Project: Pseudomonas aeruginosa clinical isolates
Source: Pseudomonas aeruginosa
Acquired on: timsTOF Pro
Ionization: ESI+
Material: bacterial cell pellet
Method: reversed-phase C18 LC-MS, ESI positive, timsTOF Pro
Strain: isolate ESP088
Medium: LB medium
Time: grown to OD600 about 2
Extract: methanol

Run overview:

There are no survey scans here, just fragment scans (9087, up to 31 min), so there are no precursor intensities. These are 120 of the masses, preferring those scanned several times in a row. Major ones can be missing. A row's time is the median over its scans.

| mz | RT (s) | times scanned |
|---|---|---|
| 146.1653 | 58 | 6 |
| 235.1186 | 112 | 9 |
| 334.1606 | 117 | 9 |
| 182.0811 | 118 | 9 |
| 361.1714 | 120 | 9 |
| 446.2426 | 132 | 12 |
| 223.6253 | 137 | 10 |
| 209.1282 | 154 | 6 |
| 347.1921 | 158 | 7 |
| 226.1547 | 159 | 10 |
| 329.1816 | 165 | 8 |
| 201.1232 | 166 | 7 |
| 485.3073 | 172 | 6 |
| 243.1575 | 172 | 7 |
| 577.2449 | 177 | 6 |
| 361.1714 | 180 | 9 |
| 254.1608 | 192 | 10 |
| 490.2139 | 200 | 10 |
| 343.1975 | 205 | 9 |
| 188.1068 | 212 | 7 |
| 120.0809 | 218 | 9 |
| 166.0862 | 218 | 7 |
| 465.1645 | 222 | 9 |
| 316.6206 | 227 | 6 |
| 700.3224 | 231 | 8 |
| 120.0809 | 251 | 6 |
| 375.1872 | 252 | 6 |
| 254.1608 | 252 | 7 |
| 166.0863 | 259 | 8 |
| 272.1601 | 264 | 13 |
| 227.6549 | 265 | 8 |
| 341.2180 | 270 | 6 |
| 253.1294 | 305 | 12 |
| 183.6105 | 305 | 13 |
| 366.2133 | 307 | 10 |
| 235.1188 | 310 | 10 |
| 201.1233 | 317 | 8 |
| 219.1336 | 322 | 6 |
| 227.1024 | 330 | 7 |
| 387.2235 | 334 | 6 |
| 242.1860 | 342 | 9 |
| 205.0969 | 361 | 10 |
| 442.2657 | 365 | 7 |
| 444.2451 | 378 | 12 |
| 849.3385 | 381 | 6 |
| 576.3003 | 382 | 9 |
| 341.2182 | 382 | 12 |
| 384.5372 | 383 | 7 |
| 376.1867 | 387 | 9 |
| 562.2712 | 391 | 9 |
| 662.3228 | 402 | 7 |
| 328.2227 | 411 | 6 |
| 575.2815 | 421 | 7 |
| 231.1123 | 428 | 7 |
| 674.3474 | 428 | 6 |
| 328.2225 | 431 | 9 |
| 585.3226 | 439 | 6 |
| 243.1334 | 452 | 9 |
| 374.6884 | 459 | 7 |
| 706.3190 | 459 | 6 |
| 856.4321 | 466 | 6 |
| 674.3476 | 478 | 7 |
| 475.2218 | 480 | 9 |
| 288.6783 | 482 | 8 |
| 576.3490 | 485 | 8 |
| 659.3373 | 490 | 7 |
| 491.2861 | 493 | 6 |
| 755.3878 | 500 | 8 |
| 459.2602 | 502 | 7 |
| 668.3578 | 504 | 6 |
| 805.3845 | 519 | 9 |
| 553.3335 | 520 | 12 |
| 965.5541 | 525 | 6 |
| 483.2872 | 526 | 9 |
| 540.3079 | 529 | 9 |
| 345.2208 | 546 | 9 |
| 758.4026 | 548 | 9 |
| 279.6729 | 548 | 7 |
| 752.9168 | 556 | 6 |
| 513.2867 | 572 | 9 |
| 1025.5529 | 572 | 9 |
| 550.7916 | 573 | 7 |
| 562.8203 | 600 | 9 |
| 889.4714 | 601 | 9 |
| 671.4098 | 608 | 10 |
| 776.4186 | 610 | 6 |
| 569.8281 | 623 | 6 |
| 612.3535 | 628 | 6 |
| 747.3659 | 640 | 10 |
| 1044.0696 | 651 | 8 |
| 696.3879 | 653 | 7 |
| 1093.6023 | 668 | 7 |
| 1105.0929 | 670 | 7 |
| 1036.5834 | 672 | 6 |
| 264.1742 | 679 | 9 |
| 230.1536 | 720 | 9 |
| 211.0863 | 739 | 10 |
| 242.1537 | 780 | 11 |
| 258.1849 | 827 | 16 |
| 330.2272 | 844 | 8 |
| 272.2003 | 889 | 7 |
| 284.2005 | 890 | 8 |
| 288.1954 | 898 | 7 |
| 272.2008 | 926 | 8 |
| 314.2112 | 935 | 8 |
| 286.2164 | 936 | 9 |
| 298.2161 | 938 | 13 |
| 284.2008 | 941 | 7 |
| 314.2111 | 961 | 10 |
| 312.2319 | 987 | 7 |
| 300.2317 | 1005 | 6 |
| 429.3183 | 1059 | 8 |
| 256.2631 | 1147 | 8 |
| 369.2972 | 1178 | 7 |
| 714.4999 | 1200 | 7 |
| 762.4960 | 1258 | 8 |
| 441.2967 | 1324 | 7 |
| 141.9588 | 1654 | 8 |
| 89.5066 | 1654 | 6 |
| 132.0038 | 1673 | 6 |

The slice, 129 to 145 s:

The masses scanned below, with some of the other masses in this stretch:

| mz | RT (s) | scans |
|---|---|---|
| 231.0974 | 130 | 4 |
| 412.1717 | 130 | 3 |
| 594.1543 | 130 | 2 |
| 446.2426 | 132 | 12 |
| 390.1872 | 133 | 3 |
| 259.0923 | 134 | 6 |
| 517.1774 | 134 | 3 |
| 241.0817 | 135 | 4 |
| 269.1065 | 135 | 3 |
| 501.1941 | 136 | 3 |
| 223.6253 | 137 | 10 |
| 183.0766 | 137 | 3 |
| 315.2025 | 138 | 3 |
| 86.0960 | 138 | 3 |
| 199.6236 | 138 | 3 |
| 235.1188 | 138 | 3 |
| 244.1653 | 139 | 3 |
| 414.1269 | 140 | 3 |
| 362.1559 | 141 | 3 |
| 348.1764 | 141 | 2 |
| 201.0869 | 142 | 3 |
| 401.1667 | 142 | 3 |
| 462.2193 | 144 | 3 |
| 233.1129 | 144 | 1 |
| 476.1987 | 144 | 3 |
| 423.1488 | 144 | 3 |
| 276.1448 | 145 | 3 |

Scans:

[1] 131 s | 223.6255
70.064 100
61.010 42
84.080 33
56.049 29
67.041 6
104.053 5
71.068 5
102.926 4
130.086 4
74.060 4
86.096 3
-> No confident match or formula.

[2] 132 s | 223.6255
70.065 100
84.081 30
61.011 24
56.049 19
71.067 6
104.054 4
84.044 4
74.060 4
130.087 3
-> Not annotated.

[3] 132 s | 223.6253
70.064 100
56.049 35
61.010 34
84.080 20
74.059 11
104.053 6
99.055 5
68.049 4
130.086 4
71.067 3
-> No annotation.

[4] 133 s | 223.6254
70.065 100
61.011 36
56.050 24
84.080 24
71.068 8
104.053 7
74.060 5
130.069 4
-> Not annotated.

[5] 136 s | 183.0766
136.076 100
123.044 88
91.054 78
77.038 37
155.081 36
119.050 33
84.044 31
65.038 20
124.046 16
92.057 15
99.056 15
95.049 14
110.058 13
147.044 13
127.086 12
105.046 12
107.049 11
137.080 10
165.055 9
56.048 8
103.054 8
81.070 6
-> Likely formula C8H10N2O3 ([M+H]+, ion C8H11N2O3+). Confidence 0.74.
Peaks: 65.038 C5H5+ loss of C3H6N2O3 | 77.038 C6H5+ loss of C2H6N2O3 | 81.070 C6H9+ loss of C2H2N2O3 | 84.044 C4H6NO+ loss of C4H5NO2 | 91.054 C7H7+ loss of CH4N2O3 | 95.049 C6H7O+ loss of C2H4N2O2 | 99.056 C4H7N2O+ loss of C4H4O2 | 105.046 C6H5N2+ loss of C2H6O3 | 107.049 C7H7O+ loss of CH4N2O2 | 123.044 C7H7O2+ loss of CH4N2O | 127.086 C6H11N2O+ loss of C2O2 | 155.081 C7H11N2O2+ loss of CO

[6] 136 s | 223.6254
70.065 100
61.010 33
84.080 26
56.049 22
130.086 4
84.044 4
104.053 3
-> No annotation.

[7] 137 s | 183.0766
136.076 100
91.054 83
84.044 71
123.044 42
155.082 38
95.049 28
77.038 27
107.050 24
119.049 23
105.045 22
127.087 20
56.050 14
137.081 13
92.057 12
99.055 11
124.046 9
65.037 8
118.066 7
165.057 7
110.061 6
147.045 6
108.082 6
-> Likely formula C8H10N2O3 ([M+H]+, ion C8H11N2O3+). Confidence 0.75.
Peaks: 56.050 C3H6N+ loss of C5H5NO3 | 77.038 C6H5+ loss of C2H6N2O3 | 84.044 C4H6NO+ loss of C4H5NO2 | 91.054 C7H7+ loss of CH4N2O3 | 95.049 C6H7O+ loss of C2H4N2O2 | 99.055 C4H7N2O+ loss of C4H4O2 | 105.045 C6H5N2+ loss of C2H6O3 | 107.050 C7H7O+ loss of CH4N2O2 | 108.082 C7H10N+ loss of CHNO3 | 123.044 C7H7O2+ loss of CH4N2O | 127.087 C6H11N2O+ loss of C2O2 | 155.082 C7H11N2O2+ loss of CO

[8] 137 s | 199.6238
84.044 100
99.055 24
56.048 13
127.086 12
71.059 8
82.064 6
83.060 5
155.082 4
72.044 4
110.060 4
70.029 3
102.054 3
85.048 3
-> Not annotated.

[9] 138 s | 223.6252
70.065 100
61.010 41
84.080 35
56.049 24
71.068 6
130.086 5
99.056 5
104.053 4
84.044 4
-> Unknown.

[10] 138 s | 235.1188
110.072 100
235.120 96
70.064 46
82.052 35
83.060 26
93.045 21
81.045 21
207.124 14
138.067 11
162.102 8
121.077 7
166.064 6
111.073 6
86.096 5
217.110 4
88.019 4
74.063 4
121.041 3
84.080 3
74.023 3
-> C11H14N4O2, seen as [M+H]+. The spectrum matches Cyclo(his-pro), C1CCN2C(=O)C(Cc3cnc[nH]3)NC(=O)C12 (MSI level 2).
Peaks: 70.064 C4H8N+ pyrrolinium (proline/pyrrolidine immonium) | 81.045 C4H5N2+ (piece *Cc1cnc[nH]1) | 83.060 C4H7N2+ (piece *Cc1cnc[nH]1) | 93.045 C5H5N2+ loss of C6H10N2O2 | 110.072 C5H8N3+ histidine immonium | 121.077 C7H9N2+ loss of C4H6N2O2 | 138.067 C6H8N3O+ loss of C5H7NO | 162.102 C9H12N3+ loss of C2H3NO2 | 207.124 C10H15N4O+ loss of CO | 235.120 C11H15N4O2+ precursor

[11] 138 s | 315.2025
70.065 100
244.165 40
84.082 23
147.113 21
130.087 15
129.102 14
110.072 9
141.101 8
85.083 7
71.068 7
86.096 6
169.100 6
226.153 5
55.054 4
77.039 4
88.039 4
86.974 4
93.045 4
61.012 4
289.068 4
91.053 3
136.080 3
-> Level 3: C14H26N4O4 | [M+H]+ | alanylprolyllysine or isomer | CC(N)C(=O)N1CCCC1C(=O)NC(CCCCN)C(=O)O.
Peaks: 70.065 C4H8N+ | 84.082 C5H10N+ | 129.102 C6H13N2O+ loss of C8H14N2O3 | 130.087 C6H12NO2+ loss of C8H15N3O2 | 147.113 C6H15N2O2+ loss of C8H12N2O2 | 244.165 C11H22N3O3+ loss of C3H5NO

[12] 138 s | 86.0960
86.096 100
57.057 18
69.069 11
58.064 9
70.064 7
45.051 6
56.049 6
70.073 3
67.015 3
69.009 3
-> Likely formula C5H11N ([M+H]+, ion C5H12N+). A better scan would help confirm this. Confidence 0.79.
Structure candidates for C5H11N [M+H]+, most likely first: pentan-2-imine, CCCC(C)=N, p=0.14 | Piperidine, C1CCNCC1, p=0.04 | pentan-3-imine, CCC(=N)CC, p=0.03 | pent-1-en-1-amine, CCCC=CN, p=0.03 | not listed, p=0.76
Peaks: 56.049 C3H6N+ loss of C2H6 | 69.069 C5H9+ loss of NH3 | 86.096 C5H12N+ precursor

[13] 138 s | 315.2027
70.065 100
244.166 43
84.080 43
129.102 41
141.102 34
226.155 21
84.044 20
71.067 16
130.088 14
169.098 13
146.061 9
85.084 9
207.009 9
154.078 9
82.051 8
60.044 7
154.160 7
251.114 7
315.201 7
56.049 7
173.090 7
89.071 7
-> [M+H]+ of C14H26N4O4; a weak lead is alanylprolyllysine, CC(N)C(=O)N1CCCC1C(=O)NC(CCCCN)C(=O)O or something close to it. Confidence 0.58.
Structure candidates for C14H26N4O4 [M+H]+, most likely first: alanylprolyllysine, CC(N)C(=O)N1CCCC1C(=O)NC(CCCCN)C(=O)O, p=0.14 | prolylalanyllysine, CC(NC(=O)C1CCCN1)C(=O)NC(CCCCN)C(=O)O, p=0.13 | Pro-Lys-Ala, CC(NC(=O)C(CCCCN)NC(=O)C1CCCN1)C(=O)O, p=0.10 | Lys-Pro-Ala, CC(NC(=O)C1CCCN1C(=O)C(N)CCCCN)C(=O)O, p=0.04 | not listed, p=0.59
Peaks: 56.049 C3H6N+ | 60.044 C2H6NO+ | 70.065 C4H8N+ | 84.044 C4H6NO+ | 84.080 C5H10N+ | 89.071 C3H9N2O+ | 129.102 C6H13N2O+ loss of C8H14N2O3 | 141.102 C7H13N2O+ loss of C7H14N2O3 | 154.160 C10H20N+ loss of C4H7N3O4 | 226.155 C11H20N3O2+ loss of C3H7NO2 | 244.166 C11H22N3O3+ loss of C3H5NO | 315.201 C14H27N4O4+ precursor

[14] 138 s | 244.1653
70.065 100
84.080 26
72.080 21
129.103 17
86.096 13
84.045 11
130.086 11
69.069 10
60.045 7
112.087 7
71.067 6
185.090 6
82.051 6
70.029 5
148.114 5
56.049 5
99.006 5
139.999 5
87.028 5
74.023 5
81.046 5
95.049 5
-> The ion is C11H22N3O3+. May be an in-source fragment. Confidence 0.99.
Peaks: 56.049 C3H6N+ loss of C8H16N2O3 | 60.045 C2H6NO+ loss of C9H16N2O2 | 70.029 C3H4NO+ loss of C8H18N2O2 | 70.065 C4H8N+ loss of C7H14N2O3 | 72.080 C4H10N+ loss of C7H12N2O3 | 74.023 C2H4NO2+ loss of C9H18N2O | 84.045 C4H6NO+ loss of C7H16N2O2 | 84.080 C5H10N+ loss of C6H12N2O3 | 86.096 C5H12N+ loss of C6H10N2O3 | 95.049 C6H7O+ loss of C5H15N3O2 | 112.087 C5H10N3+ loss of C6H12O3 | 129.103 C6H13N2O+ loss of C5H9NO2 | 130.086 C6H12NO2+ loss of C5H10N2O

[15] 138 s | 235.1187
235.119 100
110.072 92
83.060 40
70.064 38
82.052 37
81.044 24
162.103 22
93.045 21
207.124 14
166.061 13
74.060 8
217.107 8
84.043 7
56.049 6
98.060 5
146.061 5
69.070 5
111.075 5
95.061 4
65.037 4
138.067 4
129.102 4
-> Neutral formula C11H14N4O2 ([M+H]+); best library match Cyclo(his-pro), SMILES O=C1NC(Cc2cnc[nH]2)C(=O)N2CCCC12.
Peaks: 56.049 C3H6N+ loss of C8H9N3O2 | 70.064 C4H8N+ pyrrolinium (proline/pyrrolidine immonium) | 83.060 C4H7N2+ (piece *Cc1cnc[nH]1) | 93.045 C5H5N2+ loss of C6H10N2O2 | 95.061 C5H7N2+ loss of C6H8N2O2 | 98.060 C5H8NO+ loss of C6H7N3O | 110.072 C5H8N3+ histidine immonium | 162.103 C9H12N3+ loss of C2H3NO2 | 166.061 C7H8N3O2+ loss of C4H7N | 207.124 C10H15N4O+ loss of CO | 235.119 C11H15N4O2+ precursor

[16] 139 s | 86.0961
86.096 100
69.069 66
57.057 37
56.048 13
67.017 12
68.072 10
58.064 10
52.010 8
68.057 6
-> Likely formula C5H11N ([M+H]+, ion C5H12N+). A better scan would help confirm this. Confidence 0.79.
Structure candidates for C5H11N [M+H]+, most likely first: pentan-2-imine, CCCC(C)=N, p=0.14 | Piperidine, C1CCNCC1, p=0.04 | pentan-3-imine, CCC(=N)CC, p=0.03 | pent-1-en-1-amine, CCCC=CN, p=0.03 | not listed, p=0.76
Peaks: 58.064 C3H8N+ loss of C2H4 | 69.069 C5H9+ loss of NH3 | 86.096 C5H12N+ precursor

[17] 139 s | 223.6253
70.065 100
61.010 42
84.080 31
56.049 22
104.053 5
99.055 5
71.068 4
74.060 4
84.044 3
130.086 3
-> Unassigned.

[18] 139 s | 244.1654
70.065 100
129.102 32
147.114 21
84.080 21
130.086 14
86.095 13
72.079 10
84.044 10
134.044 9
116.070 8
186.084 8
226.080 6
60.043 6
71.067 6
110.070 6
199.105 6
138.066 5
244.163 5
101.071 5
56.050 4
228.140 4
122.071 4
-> The ion is C11H22N3O3+. May be an in-source fragment. Confidence 0.99.
Peaks: 56.050 C3H6N+ loss of C8H16N2O3 | 70.065 C4H8N+ loss of C7H14N2O3 | 84.044 C4H6NO+ loss of C7H16N2O2 | 84.080 C5H10N+ loss of C6H12N2O3 | 101.071 C4H9N2O+ loss of C7H13NO2 | 110.070 C5H8N3+ loss of C6H14O3 | 116.070 C5H10NO2+ loss of C6H12N2O | 122.071 C6H8N3+ | 129.102 C6H13N2O+ loss of C5H9NO2 | 130.086 C6H12NO2+ loss of C5H10N2O | 147.114 C6H15N2O2+ loss of C5H7NO | 244.163 C11H22N3O3+ precursor

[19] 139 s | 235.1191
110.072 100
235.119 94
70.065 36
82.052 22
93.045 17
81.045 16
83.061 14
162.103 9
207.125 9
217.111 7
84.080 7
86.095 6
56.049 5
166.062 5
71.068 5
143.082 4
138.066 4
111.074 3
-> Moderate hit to Cyclo(his-pro), O=C1NC(Cc2cnc[nH]2)C(=O)N2CCCC12; C11H14N4O2 as [M+H]+. The formula is firmer than the structure.
Peaks: 56.049 C3H6N+ loss of C8H9N3O2 | 70.065 C4H8N+ loss of C7H7N3O2 | 81.045 C4H5N2+ loss of C7H10N2O2 | 83.061 C4H7N2+ loss of C7H8N2O2 | 93.045 C5H5N2+ loss of C6H10N2O2 | 110.072 C5H8N3+ loss of C6H7NO2 | 138.066 C6H8N3O+ loss of C5H7NO | 162.103 C9H12N3+ loss of C2H3NO2 | 166.062 C7H8N3O2+ loss of C4H7N | 207.125 C10H15N4O+ loss of CO | 235.119 C11H15N4O2+ precursor

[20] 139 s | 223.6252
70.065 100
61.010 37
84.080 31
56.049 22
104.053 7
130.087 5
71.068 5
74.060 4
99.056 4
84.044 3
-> No annotation.

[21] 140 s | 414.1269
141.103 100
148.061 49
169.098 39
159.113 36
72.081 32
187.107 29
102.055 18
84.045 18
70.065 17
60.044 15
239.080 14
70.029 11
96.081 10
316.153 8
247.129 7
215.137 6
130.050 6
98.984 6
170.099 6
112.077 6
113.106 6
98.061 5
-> Likely formula C13H24N3O10P ([M+H]+, ion C13H25N3O10P+). Confidence 0.95.
Structure candidates for C13H24N3O10P [M+H]+, most likely first: CC(C)C(NC(=O)C(N)COP(=O)(O)O)C(=O)NC(CCC(=O)O)C(=O)O (in silico), p=0.21 | not listed, p=0.79
Peaks: 60.044 C2H6NO+ | 70.029 C3H4NO+ | 70.065 C4H8N+ | 72.081 C4H10N+ | 84.045 C4H6NO+ | 96.081 C6H10N+ | 98.984 H4O4P+ | 102.055 C4H8NO2+ | 113.106 C6H13N2+ | 130.050 C5H8NO3+ | 141.103 C7H13N2O+ | 148.061 C5H10NO4+ | 159.113 C7H15N2O2+ | 169.098 C8H13N2O2+ | 187.107 C8H15N2O3+ | 239.080 C7H16N2O5P+ loss of C6H9NO5 | 247.129 C10H19N2O5+ loss of C3H6NO5P

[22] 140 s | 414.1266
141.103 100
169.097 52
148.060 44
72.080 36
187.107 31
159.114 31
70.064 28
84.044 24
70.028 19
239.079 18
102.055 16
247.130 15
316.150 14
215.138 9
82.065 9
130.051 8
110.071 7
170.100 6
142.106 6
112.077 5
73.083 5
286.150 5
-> Likely formula C13H24N3O10P ([M+H]+, ion C13H25N3O10P+). Confidence 0.96.
Structure candidates for C13H24N3O10P [M+H]+, most likely first: CC(C)C(NC(=O)C(N)COP(=O)(O)O)C(=O)NC(CCC(=O)O)C(=O)O (in silico), p=0.22 | not listed, p=0.78
Peaks: 70.028 C3H4NO+ | 70.064 C4H8N+ | 72.080 C4H10N+ | 82.065 C5H8N+ | 84.044 C4H6NO+ | 102.055 C4H8NO2+ | 110.071 C5H8N3+ | 130.051 C5H8NO3+ | 141.103 C7H13N2O+ | 148.060 C5H10NO4+ | 159.114 C7H15N2O2+ | 169.097 C8H13N2O2+ | 187.107 C8H15N2O3+ | 239.079 C7H16N2O5P+ loss of C6H9NO5 | 247.130 C10H19N2O5+ loss of C3H6NO5P | 316.150 C13H22N3O6+ loss of H3PO4

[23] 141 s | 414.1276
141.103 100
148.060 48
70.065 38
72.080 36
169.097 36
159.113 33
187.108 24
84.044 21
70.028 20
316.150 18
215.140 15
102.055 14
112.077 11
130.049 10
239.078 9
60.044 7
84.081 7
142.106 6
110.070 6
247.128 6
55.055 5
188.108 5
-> Likely formula C13H24N3O10P ([M+H]+, ion C13H25N3O10P+). Confidence 0.97. Likely class: Polypeptides.
Structure candidates for C13H24N3O10P [M+H]+, most likely first: CC(C)C(NC(=O)C(N)COP(=O)(O)O)C(=O)NC(CCC(=O)O)C(=O)O (in silico), p=0.22 | not listed, p=0.78
Peaks: 60.044 C2H6NO+ | 70.028 C3H4NO+ | 70.065 C4H8N+ | 72.080 C4H10N+ | 84.044 C4H6NO+ | 84.081 C5H10N+ | 102.055 C4H8NO2+ | 112.077 C6H10NO+ | 130.049 C5H8NO3+ | 141.103 C7H13N2O+ | 148.060 C5H10NO4+ | 159.113 C7H15N2O2+ | 169.097 C8H13N2O2+ | 187.108 C8H15N2O3+ | 188.108 C12H14NO+ | 247.128 C10H19N2O5+ loss of C3H6NO5P | 316.150 C13H22N3O6+ loss of H3PO4

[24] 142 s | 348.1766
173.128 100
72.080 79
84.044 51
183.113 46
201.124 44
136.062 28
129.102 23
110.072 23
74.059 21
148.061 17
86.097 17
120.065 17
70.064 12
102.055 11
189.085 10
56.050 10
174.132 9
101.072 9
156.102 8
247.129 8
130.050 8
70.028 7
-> Likely formula C14H25N3O7 ([M+H]+, ion C14H26N3O7+). Confidence 0.94.
Structure candidates for C14H25N3O7 [M+H]+, most likely first: Thr-Val-Glu, CC(C)C(NC(=O)C(N)C(C)O)C(=O)NC(CCC(=O)O)C(=O)O, p=0.53 | not listed, p=0.47
Peaks: 56.050 C3H6N+ | 70.028 C3H4NO+ | 72.080 C4H10N+ | 74.059 C3H8NO+ | 84.044 C4H6NO+ | 86.097 C5H12N+ | 101.072 C4H9N2O+ | 102.055 C4H8NO2+ | 110.072 C5H8N3+ | 120.065 C4H10NO3+ | 129.102 C6H13N2O+ | 130.050 C5H8NO3+ | 148.061 C5H10NO4+ | 156.102 C8H14NO2+ loss of C6H12N2O5 | 173.128 C8H17N2O2+ loss of C6H9NO5 | 183.113 C9H15N2O2+ loss of C5H11NO5 | 201.124 C9H17N2O3+ loss of C5H9NO4 | 247.129 C10H19N2O5+ loss of C4H7NO2

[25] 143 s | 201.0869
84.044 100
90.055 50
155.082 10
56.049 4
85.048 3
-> The ion is C8H13N2O4+. Confidence 1.00.
Peaks: 84.044 C4H6NO+ loss of C4H7NO3 | 90.055 C3H8NO2+ loss of C5H5NO2 | 155.082 C7H11N2O2+ loss of CH2O2

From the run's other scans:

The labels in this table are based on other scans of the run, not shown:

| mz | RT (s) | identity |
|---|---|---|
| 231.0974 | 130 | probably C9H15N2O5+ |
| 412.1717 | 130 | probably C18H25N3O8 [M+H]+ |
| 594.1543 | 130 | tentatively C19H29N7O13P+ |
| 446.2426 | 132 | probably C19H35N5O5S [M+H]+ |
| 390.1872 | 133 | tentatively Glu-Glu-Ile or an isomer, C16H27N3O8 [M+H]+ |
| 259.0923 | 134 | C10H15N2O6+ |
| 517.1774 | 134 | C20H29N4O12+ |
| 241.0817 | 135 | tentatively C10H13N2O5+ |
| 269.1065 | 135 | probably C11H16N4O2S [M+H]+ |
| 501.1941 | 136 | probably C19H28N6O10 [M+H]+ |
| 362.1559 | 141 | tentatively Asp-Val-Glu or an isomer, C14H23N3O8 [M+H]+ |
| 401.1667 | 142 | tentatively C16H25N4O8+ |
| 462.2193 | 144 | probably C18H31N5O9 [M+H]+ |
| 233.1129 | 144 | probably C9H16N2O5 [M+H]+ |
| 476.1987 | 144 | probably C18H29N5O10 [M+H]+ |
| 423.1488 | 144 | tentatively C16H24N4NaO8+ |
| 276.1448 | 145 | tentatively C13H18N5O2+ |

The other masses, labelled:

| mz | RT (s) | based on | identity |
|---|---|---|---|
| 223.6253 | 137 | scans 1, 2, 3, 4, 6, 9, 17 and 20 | unknown |
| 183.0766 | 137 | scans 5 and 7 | probably C8H10N2O3 [M+H]+ |
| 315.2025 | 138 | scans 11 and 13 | tentatively alanylprolyllysine or an isomer, C14H26N4O4 [M+H]+ |
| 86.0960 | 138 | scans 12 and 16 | probably C5H11N [M+H]+ |
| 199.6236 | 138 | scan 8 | unknown |
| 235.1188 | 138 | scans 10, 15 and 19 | putatively Cyclo(his-pro), C11H14N4O2 [M+H]+ |
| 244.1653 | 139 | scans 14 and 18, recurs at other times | C11H22N3O3+ (perhaps background, or a peak's tail) |
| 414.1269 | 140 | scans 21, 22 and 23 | probably C13H24N3O10P [M+H]+ |
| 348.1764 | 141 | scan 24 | probably C14H25N3O7 [M+H]+ |
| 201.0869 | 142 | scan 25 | C8H13N2O4+ |